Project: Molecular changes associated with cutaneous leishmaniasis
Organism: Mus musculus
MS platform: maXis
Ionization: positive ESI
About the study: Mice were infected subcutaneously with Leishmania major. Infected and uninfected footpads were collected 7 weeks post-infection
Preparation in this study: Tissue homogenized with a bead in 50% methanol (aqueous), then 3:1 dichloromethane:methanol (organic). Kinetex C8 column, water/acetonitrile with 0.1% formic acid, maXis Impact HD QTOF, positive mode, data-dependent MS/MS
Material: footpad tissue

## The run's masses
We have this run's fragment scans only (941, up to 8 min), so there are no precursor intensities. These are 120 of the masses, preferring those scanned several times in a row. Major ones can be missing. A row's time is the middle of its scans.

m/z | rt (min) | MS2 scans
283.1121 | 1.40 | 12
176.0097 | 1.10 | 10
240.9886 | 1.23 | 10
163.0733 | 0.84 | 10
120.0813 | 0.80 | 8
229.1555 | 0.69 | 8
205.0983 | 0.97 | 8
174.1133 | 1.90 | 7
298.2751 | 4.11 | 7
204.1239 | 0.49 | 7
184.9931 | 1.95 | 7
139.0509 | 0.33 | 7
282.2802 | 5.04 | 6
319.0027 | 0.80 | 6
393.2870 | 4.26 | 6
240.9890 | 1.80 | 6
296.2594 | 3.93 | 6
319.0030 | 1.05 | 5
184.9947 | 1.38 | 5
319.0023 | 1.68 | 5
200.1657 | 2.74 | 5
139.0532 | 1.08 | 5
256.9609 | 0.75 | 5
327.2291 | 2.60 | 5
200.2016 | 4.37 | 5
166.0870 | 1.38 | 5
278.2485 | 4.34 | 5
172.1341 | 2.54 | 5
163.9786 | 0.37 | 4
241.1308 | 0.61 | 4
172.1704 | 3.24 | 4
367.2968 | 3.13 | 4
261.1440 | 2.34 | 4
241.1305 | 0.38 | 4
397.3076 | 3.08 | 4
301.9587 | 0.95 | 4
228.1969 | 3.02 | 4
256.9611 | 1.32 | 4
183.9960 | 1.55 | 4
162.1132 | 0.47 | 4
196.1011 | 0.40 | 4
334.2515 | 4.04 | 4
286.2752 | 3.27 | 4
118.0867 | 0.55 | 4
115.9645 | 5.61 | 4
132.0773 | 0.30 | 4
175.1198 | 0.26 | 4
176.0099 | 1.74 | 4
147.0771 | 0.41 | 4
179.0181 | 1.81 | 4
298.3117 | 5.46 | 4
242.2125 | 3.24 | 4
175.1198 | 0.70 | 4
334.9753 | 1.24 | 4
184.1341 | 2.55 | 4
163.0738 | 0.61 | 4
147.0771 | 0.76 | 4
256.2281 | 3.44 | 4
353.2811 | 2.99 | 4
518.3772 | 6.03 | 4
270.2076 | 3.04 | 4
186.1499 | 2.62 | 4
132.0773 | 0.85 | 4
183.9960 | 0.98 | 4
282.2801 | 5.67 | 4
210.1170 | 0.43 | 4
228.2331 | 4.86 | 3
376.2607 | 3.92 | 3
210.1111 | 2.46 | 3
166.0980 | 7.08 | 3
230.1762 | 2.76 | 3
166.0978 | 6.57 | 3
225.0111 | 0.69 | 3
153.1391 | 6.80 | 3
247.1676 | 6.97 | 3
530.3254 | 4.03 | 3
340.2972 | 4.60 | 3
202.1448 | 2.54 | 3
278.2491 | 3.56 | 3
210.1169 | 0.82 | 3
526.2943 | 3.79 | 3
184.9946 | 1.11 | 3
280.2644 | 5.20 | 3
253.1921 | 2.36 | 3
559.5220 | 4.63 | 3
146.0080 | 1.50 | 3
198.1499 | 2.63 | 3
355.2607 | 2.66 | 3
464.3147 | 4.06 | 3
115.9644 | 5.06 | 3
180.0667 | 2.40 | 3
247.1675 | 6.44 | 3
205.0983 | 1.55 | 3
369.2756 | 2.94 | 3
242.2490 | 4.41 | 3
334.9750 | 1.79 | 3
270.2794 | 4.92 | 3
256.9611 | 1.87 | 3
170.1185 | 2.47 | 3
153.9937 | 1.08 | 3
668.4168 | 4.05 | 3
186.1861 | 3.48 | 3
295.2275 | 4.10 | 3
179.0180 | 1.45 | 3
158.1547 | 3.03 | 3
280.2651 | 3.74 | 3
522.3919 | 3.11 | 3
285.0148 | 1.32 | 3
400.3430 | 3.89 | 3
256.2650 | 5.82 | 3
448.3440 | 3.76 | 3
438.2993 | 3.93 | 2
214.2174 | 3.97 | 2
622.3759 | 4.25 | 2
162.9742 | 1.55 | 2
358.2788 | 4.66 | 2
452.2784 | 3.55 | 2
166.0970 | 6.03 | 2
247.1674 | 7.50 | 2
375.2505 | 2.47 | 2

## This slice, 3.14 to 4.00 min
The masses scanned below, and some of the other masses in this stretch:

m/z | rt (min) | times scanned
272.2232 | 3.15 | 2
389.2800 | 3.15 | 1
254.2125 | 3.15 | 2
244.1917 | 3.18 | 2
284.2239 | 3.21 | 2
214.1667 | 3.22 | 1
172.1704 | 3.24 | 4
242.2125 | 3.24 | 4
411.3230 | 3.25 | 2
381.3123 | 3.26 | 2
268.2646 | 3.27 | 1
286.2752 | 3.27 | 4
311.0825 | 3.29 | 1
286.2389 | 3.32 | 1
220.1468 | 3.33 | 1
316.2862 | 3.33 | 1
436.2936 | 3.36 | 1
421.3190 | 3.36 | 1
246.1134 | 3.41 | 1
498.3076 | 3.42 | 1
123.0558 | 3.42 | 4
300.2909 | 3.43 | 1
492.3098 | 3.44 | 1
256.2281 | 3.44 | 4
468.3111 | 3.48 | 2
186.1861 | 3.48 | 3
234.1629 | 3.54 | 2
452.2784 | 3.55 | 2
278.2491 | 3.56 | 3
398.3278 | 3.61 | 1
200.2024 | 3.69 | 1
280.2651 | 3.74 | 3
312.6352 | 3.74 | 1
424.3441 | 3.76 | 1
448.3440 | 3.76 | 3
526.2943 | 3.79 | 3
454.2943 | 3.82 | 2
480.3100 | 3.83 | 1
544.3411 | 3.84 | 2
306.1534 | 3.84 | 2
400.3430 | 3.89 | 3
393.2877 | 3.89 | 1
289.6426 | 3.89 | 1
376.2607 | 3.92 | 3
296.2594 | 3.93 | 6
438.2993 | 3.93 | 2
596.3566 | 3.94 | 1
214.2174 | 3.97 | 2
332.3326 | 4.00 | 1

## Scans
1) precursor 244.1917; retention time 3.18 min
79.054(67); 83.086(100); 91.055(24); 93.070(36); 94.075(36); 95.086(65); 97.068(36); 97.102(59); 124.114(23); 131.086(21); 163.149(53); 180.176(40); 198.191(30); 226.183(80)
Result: Likely formula C13H25NO3 ([M+H]+, ion C13H26NO3+). Estimated probability 0.92.
Peaks: 226.183 C13H24NO2+; 180.176 C12H22N+; 163.149 C12H19+; 131.086 C10H11+; 124.114 C8H14N+; 97.102 C7H13+; 95.086 C7H11+; 93.070 C7H9+; 91.055 C7H7+; 83.086 C6H11+; 79.054 C6H7+
Structure candidates for C13H25NO3 [M+H]+, most likely first: 0.21 13-amino-13-oxotridecanoic acid, NC(=O)CCCCCCCCCCCC(=O)O (in silico); 0.79 something else

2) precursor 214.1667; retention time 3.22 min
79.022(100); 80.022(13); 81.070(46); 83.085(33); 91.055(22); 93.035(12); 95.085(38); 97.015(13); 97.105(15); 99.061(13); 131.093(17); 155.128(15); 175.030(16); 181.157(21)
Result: Unassigned.

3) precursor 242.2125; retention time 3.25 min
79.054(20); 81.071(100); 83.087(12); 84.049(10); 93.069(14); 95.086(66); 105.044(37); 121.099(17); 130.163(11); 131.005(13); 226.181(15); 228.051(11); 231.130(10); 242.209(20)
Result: Composition C14H28NO2+; not identified further. Estimated probability 0.97.
Peaks: 226.181 C13H24NO2+; 95.086 C7H11+; 93.069 C7H9+; 83.087 C6H11+; 81.071 C6H9+; 79.054 C6H7+

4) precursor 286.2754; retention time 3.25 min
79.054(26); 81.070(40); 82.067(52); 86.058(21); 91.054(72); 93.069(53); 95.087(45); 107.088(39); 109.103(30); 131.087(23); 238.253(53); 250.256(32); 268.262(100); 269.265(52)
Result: Composition C17H36NO2+; not identified further. Estimated probability 0.93.
Peaks: 268.262 C17H34NO+; 250.256 C17H32N+; 238.253 C16H32N+; 109.103 C8H13+; 107.088 C8H11+; 95.087 C7H11+; 93.069 C7H9+; 91.054 C7H7+; 82.067 C5H8N+; 81.070 C6H9+; 79.054 C6H7+

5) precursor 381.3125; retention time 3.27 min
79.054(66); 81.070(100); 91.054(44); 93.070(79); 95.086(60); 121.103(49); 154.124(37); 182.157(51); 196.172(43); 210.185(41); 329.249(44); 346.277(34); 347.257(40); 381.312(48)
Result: Ion formula probably C22H41N2O3+. Estimated probability 0.72.
Peaks: 381.312 C22H41N2O3+ precursor; 346.277 C22H36NO2+; 210.185 C13H24NO+; 196.172 C12H22NO+; 154.124 C9H16NO+; 121.103 C9H13+; 95.086 C7H11+; 93.070 C7H9+; 91.054 C7H7+; 81.070 C6H9+; 79.054 C6H7+

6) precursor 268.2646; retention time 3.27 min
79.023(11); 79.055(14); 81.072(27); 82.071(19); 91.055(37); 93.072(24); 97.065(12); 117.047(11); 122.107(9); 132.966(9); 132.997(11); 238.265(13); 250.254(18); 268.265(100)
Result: Ion formula probably C17H34NO+.

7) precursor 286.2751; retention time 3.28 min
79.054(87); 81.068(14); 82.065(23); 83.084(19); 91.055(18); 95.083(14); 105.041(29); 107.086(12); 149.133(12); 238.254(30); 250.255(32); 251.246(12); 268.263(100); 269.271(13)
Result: Composition C17H36NO2+; not identified further. Estimated probability 0.99.
Peaks: 268.263 C17H34NO+; 250.255 C17H32N+; 238.254 C16H32N+; 149.133 C11H17+; 107.086 C8H11+; 91.055 C7H7+; 83.084 C6H11+; 82.065 C5H8N+; 79.054 C6H7+

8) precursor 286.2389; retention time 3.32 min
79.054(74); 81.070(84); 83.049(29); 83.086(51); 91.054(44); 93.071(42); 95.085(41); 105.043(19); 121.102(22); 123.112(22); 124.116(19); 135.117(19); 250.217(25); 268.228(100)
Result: Likely formula C16H31NO3 ([M+H]+, ion C16H32NO3+). Estimated probability 0.75.
Peaks: 268.228 C16H30NO2+; 250.217 C16H28NO+; 135.117 C10H15+; 121.102 C9H13+; 95.085 C7H11+; 93.071 C7H9+; 91.054 C7H7+; 83.086 C6H11+; 83.049 C5H7O+; 81.070 C6H9+; 79.054 C6H7+

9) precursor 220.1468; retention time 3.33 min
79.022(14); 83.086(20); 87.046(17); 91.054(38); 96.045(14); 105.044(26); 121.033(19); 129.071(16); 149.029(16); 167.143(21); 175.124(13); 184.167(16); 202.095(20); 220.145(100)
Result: Precursor loses CH3NO to 175.124. By mass alone: 83.086 C6H11+.

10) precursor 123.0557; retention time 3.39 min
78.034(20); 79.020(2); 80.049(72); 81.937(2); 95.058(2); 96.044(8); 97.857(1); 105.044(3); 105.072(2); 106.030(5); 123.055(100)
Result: Composition C6H7N2O+; not identified further. Estimated probability 1.00. Class: Pyridines and derivatives.
Peaks: 123.055 C6H7N2O+ precursor; 106.030 C6H4NO+; 105.044 C6H5N2+; 96.044 C5H6NO+; 80.049 C5H6N+; 78.034 C5H4N+

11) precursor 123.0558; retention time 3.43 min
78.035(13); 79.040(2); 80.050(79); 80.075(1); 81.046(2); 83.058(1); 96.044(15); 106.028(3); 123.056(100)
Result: Composition C6H7N2O+; not identified further. Estimated probability 1.00. Class: Pyridines and derivatives.
Peaks: 123.056 C6H7N2O+ precursor; 106.028 C6H4NO+; 96.044 C5H6NO+; 80.050 C5H6N+; 78.035 C5H4N+

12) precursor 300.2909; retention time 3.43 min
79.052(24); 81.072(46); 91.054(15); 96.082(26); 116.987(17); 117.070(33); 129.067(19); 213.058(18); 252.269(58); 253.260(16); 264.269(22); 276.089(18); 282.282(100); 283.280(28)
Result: Composition C18H38NO2+; not identified further. Estimated probability 1.00.
Peaks: 282.282 C18H36NO+; 264.269 C18H34N+; 252.269 C17H34N+; 96.082 C6H10N+; 91.054 C7H7+; 81.072 C6H9+; 79.052 C6H7+

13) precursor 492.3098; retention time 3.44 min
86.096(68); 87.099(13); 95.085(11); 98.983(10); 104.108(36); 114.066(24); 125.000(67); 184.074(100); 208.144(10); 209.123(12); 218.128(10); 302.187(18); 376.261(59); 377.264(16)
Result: lysophosphatidylcholine; LPC 16:2; C24H46NO7P; [M+H]+.
Peaks: 376.261 C19H39NO4P+; 302.187 C15H29NO3P+; 125.000 C2H6O4P+; 104.108 C5H14NO+; 98.983 H4O4P+; 95.085 C7H11+; 86.096 C5H12N+

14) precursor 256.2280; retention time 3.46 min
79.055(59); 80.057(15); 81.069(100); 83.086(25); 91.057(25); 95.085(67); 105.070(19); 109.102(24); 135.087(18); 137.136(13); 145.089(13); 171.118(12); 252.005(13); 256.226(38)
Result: Composition C15H30NO2+; not identified further. Estimated probability 0.91.
Peaks: 256.226 C15H30NO2+ precursor; 109.102 C8H13+; 105.070 C8H9+; 95.085 C7H11+; 83.086 C6H11+; 81.069 C6H9+; 79.055 C6H7+

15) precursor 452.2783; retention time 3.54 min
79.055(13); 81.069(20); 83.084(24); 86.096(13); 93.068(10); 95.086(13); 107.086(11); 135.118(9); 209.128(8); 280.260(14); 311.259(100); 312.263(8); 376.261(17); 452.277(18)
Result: Composition C21H43NO7P+; not identified further. Estimated probability 0.98. Class: Glycerophospholipids.
Peaks: 452.277 C21H43NO7P+ precursor; 376.261 C19H39NO4P+; 311.259 C19H35O3+; 135.118 C10H15+; 107.086 C8H11+; 95.086 C7H11+; 93.068 C7H9+; 86.096 C5H12N+; 83.084 C6H11+; 81.069 C6H9+; 79.055 C6H7+

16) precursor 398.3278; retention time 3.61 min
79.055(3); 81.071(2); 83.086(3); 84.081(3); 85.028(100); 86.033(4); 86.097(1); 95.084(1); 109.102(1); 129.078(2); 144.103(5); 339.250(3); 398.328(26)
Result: Level 3: CAR 16:1 | C23H43NO4 | [M+H]+. Double-bond position and branching are not determined.
Peaks: 398.328 C23H44NO4+ precursor; 144.103 C7H14NO2+; 85.028 C4H5O2+

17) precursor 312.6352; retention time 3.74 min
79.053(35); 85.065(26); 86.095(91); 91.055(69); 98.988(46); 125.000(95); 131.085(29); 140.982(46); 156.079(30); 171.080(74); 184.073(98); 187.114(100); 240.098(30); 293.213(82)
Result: By mass alone: 86.095 C5H12N+.

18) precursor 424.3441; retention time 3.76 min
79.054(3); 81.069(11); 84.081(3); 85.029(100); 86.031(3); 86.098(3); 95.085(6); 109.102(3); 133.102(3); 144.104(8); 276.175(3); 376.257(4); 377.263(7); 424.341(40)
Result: Composition C25H46NO4+; not identified further. Estimated probability 1.00. Class: Fatty Acyls.
Peaks: 424.341 C25H46NO4+ precursor; 144.104 C7H14NO2+; 95.085 C7H11+; 85.029 C4H5O2+; 81.069 C6H9+

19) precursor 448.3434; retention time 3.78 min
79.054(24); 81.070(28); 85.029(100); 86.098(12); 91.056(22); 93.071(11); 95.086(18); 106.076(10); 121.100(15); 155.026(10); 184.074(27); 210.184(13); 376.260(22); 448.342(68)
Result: Ion formula probably C27H46NO4+. Estimated probability 0.90.
Peaks: 210.184 C13H24NO+; 121.100 C9H13+; 95.086 C7H11+; 93.071 C7H9+; 86.098 C5H12N+; 85.029 C4H5O2+; 81.070 C6H9+; 79.054 C6H7+

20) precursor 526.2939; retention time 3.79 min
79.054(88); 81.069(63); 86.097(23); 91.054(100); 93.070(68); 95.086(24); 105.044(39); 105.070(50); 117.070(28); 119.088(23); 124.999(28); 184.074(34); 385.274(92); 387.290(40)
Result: Composition C27H45NO7P+; not identified further. Estimated probability 0.99. Class: Glycerophospholipids.
Peaks: 387.290 C25H39O3+; 385.274 C25H37O3+; 124.999 C2H6O4P+; 117.070 C9H9+; 105.070 C8H9+; 95.086 C7H11+; 93.070 C7H9+; 91.054 C7H7+; 86.097 C5H12N+; 81.069 C6H9+; 79.054 C6H7+

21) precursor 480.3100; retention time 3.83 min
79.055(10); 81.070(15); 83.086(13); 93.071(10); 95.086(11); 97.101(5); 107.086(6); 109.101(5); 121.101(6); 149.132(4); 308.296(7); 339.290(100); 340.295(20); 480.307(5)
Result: [M+H]+ of LPE 18:1, C23H46NO7P (rule-based lipid annotation). The chain is known only by its carbons and double bonds.
Peaks: 480.307 C23H47NO7P+ precursor; 339.290 C21H39O3+; 308.296 C20H38NO+; 121.101 C9H13+; 109.101 C8H13+; 107.086 C8H11+; 97.101 C7H13+; 95.086 C7H11+; 93.071 C7H9+; 83.086 C6H11+; 81.070 C6H9+; 79.055 C6H7+

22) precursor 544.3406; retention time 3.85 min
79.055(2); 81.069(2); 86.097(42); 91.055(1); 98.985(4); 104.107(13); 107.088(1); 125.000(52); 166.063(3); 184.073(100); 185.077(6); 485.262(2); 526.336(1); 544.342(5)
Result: LPC 20:4, C28H50NO7P, [M+H]+; lysophosphatidylcholine by its class-specific fragments.
Peaks: 544.342 C28H51NO7P+ precursor; 184.073 C5H15NO4P+; 125.000 C2H6O4P+; 104.107 C5H14NO+; 98.985 H4O4P+; 86.097 C5H12N+

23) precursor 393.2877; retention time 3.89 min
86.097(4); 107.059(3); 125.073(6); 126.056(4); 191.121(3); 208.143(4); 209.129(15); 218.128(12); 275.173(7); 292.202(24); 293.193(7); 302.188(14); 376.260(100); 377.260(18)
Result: [M+NH4]+ of C21H33N3O3; best candidate, uncertain: CC(C)(C)C(=O)Nc1cc(NC(=O)C(C)(C)C)cc(NC(=O)C(C)(C)C)c1. Estimated probability 0.63. Class: Benzene and substituted derivatives.
Peaks: 376.260 C21H34N3O3+; 292.202 C16H26N3O2+; 218.128 C12H16N3O+; 209.129 C11H17N2O2+; 208.143 C11H18N3O+; 125.073 C6H9N2O+
Structure candidates for C21H33N3O3 [M+NH4]+, most likely first: 0.63 CC(C)(C)C(=O)Nc1cc(NC(=O)C(C)(C)C)cc(NC(=O)C(C)(C)C)c1; 0.05 N-[3,5-bis(2-methylbutanoylamino)phenyl]-2-methylbutanamide, CCC(C)C(=O)Nc1cc(NC(=O)C(C)CC)cc(NC(=O)C(C)CC)c1; 0.32 something else

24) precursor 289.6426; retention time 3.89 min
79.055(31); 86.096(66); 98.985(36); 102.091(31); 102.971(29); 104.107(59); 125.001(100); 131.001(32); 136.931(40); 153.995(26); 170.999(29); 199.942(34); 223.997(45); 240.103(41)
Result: By mass alone: 86.096 C5H12N+, 79.055 C6H7+.

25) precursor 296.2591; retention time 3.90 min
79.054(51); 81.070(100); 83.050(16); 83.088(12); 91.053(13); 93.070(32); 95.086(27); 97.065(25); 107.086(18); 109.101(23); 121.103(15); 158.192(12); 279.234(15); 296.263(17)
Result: Composition C18H34NO2+; not identified further. Estimated probability 0.99.
Peaks: 279.234 C18H31O2+; 158.192 C10H24N+; 121.103 C9H13+; 109.101 C8H13+; 107.086 C8H11+; 97.065 C6H9O+; 95.086 C7H11+; 93.070 C7H9+; 91.053 C7H7+; 83.050 C5H7O+; 81.070 C6H9+; 79.054 C6H7+

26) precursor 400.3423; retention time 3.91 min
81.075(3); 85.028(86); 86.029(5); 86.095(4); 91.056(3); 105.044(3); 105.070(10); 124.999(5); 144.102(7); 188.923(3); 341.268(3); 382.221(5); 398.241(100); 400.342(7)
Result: Level 3: CAR 16:0 | C23H45NO4 | [M+H]+.
Peaks: 400.342 C23H46NO4+ precursor; 144.102 C7H14NO2+; 105.070 C8H9+; 85.028 C4H5O2+

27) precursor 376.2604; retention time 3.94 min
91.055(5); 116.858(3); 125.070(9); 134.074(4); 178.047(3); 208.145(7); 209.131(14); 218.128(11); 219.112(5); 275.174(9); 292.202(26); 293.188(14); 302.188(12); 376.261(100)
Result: Elutes with scan 23, and the two masses fit one molecule, C21H33N3O3, as [M+NH4]+ there and [M+H]+ here. That would make the ion C21H34N3O3+.
Peaks: 376.261 C21H34N3O3+ precursor; 302.188 C17H24N3O2+; 292.202 C16H26N3O2+; 275.174 C16H23N2O2+; 219.112 C12H15N2O2+; 218.128 C12H16N3O+; 208.145 C11H18N3O+; 125.070 C6H9N2O+; 91.055 C7H7+

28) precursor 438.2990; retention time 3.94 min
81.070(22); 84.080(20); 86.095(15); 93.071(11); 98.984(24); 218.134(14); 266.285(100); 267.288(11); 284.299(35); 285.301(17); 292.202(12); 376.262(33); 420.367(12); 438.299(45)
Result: Comes out with scan 26, and the two masses fit one molecule, C23H45NO4, as [M+H]+ there and [M+K]+ here. From this scan alone: Likely the lipid LPE O-16:1 (C21H44NO6P, [M+H]+). Estimated probability 0.82.
Peaks: 438.299 C21H45NO6P+ precursor; 376.262 C19H39NO4P+; 292.202 C14H31NO3P+; 266.285 C18H36N+; 98.984 H4O4P+; 93.071 C7H9+; 86.095 C5H12N+; 84.080 C5H10N+; 81.070 C6H9+

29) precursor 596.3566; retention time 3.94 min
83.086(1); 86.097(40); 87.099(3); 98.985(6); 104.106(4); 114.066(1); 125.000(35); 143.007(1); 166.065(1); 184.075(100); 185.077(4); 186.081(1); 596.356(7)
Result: Likely the lipid PC 20:1;O2 (C28H54NO10P, [M+H]+). Estimated probability 0.78.
Peaks: 596.356 C28H55NO10P+ precursor; 125.000 C2H6O4P+; 98.985 H4O4P+; 86.097 C5H12N+

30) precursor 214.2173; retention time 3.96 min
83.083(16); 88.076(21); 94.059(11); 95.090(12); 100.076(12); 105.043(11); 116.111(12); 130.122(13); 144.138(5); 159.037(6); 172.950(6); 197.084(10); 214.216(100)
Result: Ion formula probably C13H28NO+. The call may need more than this one scan.

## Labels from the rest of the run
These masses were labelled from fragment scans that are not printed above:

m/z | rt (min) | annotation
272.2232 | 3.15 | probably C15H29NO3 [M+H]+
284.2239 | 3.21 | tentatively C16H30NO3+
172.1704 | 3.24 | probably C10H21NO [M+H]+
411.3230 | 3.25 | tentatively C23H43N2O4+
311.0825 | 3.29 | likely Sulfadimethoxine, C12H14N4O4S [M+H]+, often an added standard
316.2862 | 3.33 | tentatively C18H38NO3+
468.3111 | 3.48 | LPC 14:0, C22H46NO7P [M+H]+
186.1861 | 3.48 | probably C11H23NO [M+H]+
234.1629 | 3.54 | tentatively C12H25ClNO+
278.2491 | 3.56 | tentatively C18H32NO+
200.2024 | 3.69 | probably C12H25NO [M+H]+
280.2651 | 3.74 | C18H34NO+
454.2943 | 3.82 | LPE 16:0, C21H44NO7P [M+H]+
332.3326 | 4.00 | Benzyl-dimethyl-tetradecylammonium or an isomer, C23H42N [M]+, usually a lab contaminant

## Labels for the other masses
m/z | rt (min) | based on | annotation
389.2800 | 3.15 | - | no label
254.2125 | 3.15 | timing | probably [M+H-H2O]+ of the molecule that gives 272.2232 (C15H29NO3)
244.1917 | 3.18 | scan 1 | probably C13H25NO3 [M+H]+
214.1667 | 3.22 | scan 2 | no label
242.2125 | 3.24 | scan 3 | C14H28NO2+
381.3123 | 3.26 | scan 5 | tentatively C22H41N2O3+
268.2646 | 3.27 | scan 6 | tentatively C17H34NO+
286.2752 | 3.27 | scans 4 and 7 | C17H36NO2+
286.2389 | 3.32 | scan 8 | probably C16H31NO3 [M+H]+
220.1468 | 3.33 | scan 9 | no label
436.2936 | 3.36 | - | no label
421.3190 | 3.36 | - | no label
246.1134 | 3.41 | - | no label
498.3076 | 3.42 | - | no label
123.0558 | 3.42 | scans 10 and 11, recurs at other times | C6H7N2O+ (perhaps background, or a peak's tail)
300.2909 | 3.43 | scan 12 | C18H38NO2+
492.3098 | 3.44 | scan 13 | LPC 16:2, C24H46NO7P [M+H]+
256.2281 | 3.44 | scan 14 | C15H30NO2+
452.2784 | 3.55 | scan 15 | C21H43NO7P+
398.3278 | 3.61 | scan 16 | CAR 16:1, C23H43NO4 [M+H]+
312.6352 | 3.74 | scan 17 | no label
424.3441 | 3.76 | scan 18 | C25H46NO4+
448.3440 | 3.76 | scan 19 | tentatively C27H46NO4+
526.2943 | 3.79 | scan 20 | C27H45NO7P+
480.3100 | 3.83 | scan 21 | LPE 18:1, C23H46NO7P [M+H]+
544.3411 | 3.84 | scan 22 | LPC 20:4, C28H50NO7P [M+H]+
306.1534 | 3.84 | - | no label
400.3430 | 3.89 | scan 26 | CAR 16:0, C23H45NO4 [M+H]+
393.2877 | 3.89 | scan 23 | tentatively CC(C)(C)C(=O)Nc1cc(NC(=O)C(C)(C)C)cc(NC(=O)C(C)(C)C)c1, C21H33N3O3 [M+NH4]+, usually a lab contaminant
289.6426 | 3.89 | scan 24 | no label
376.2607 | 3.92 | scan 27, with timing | probably [M+H]+ of the molecule that gives 393.2877 (C21H33N3O3), usually a lab contaminant
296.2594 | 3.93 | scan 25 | C18H34NO2+
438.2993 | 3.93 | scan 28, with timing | likely LPE O-16:1, C21H44NO6P [M+H]+, though it may just be [M+K]+ of the molecule that gives 400.3430 (CAR 16:0)
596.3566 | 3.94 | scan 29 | likely PC 20:1;O2, C28H54NO10P [M+H]+
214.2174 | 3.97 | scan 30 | tentatively C13H28NO+

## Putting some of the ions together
- At 3.15 min, 2 masses probably come from one molecule, C15H29NO3: 272.2232 [M+H]+ and 254.2125 [M+H-H2O]+.
- At 3.89 min, 2 masses probably come from one molecule, tentatively CC(C)(C)C(=O)Nc1cc(NC(=O)C(C)(C)C)cc(NC(=O)C(C)(C)C)c1 (C21H33N3O3), usually a lab contaminant: 393.2877 [M+NH4]+ and 376.2607 [M+H]+.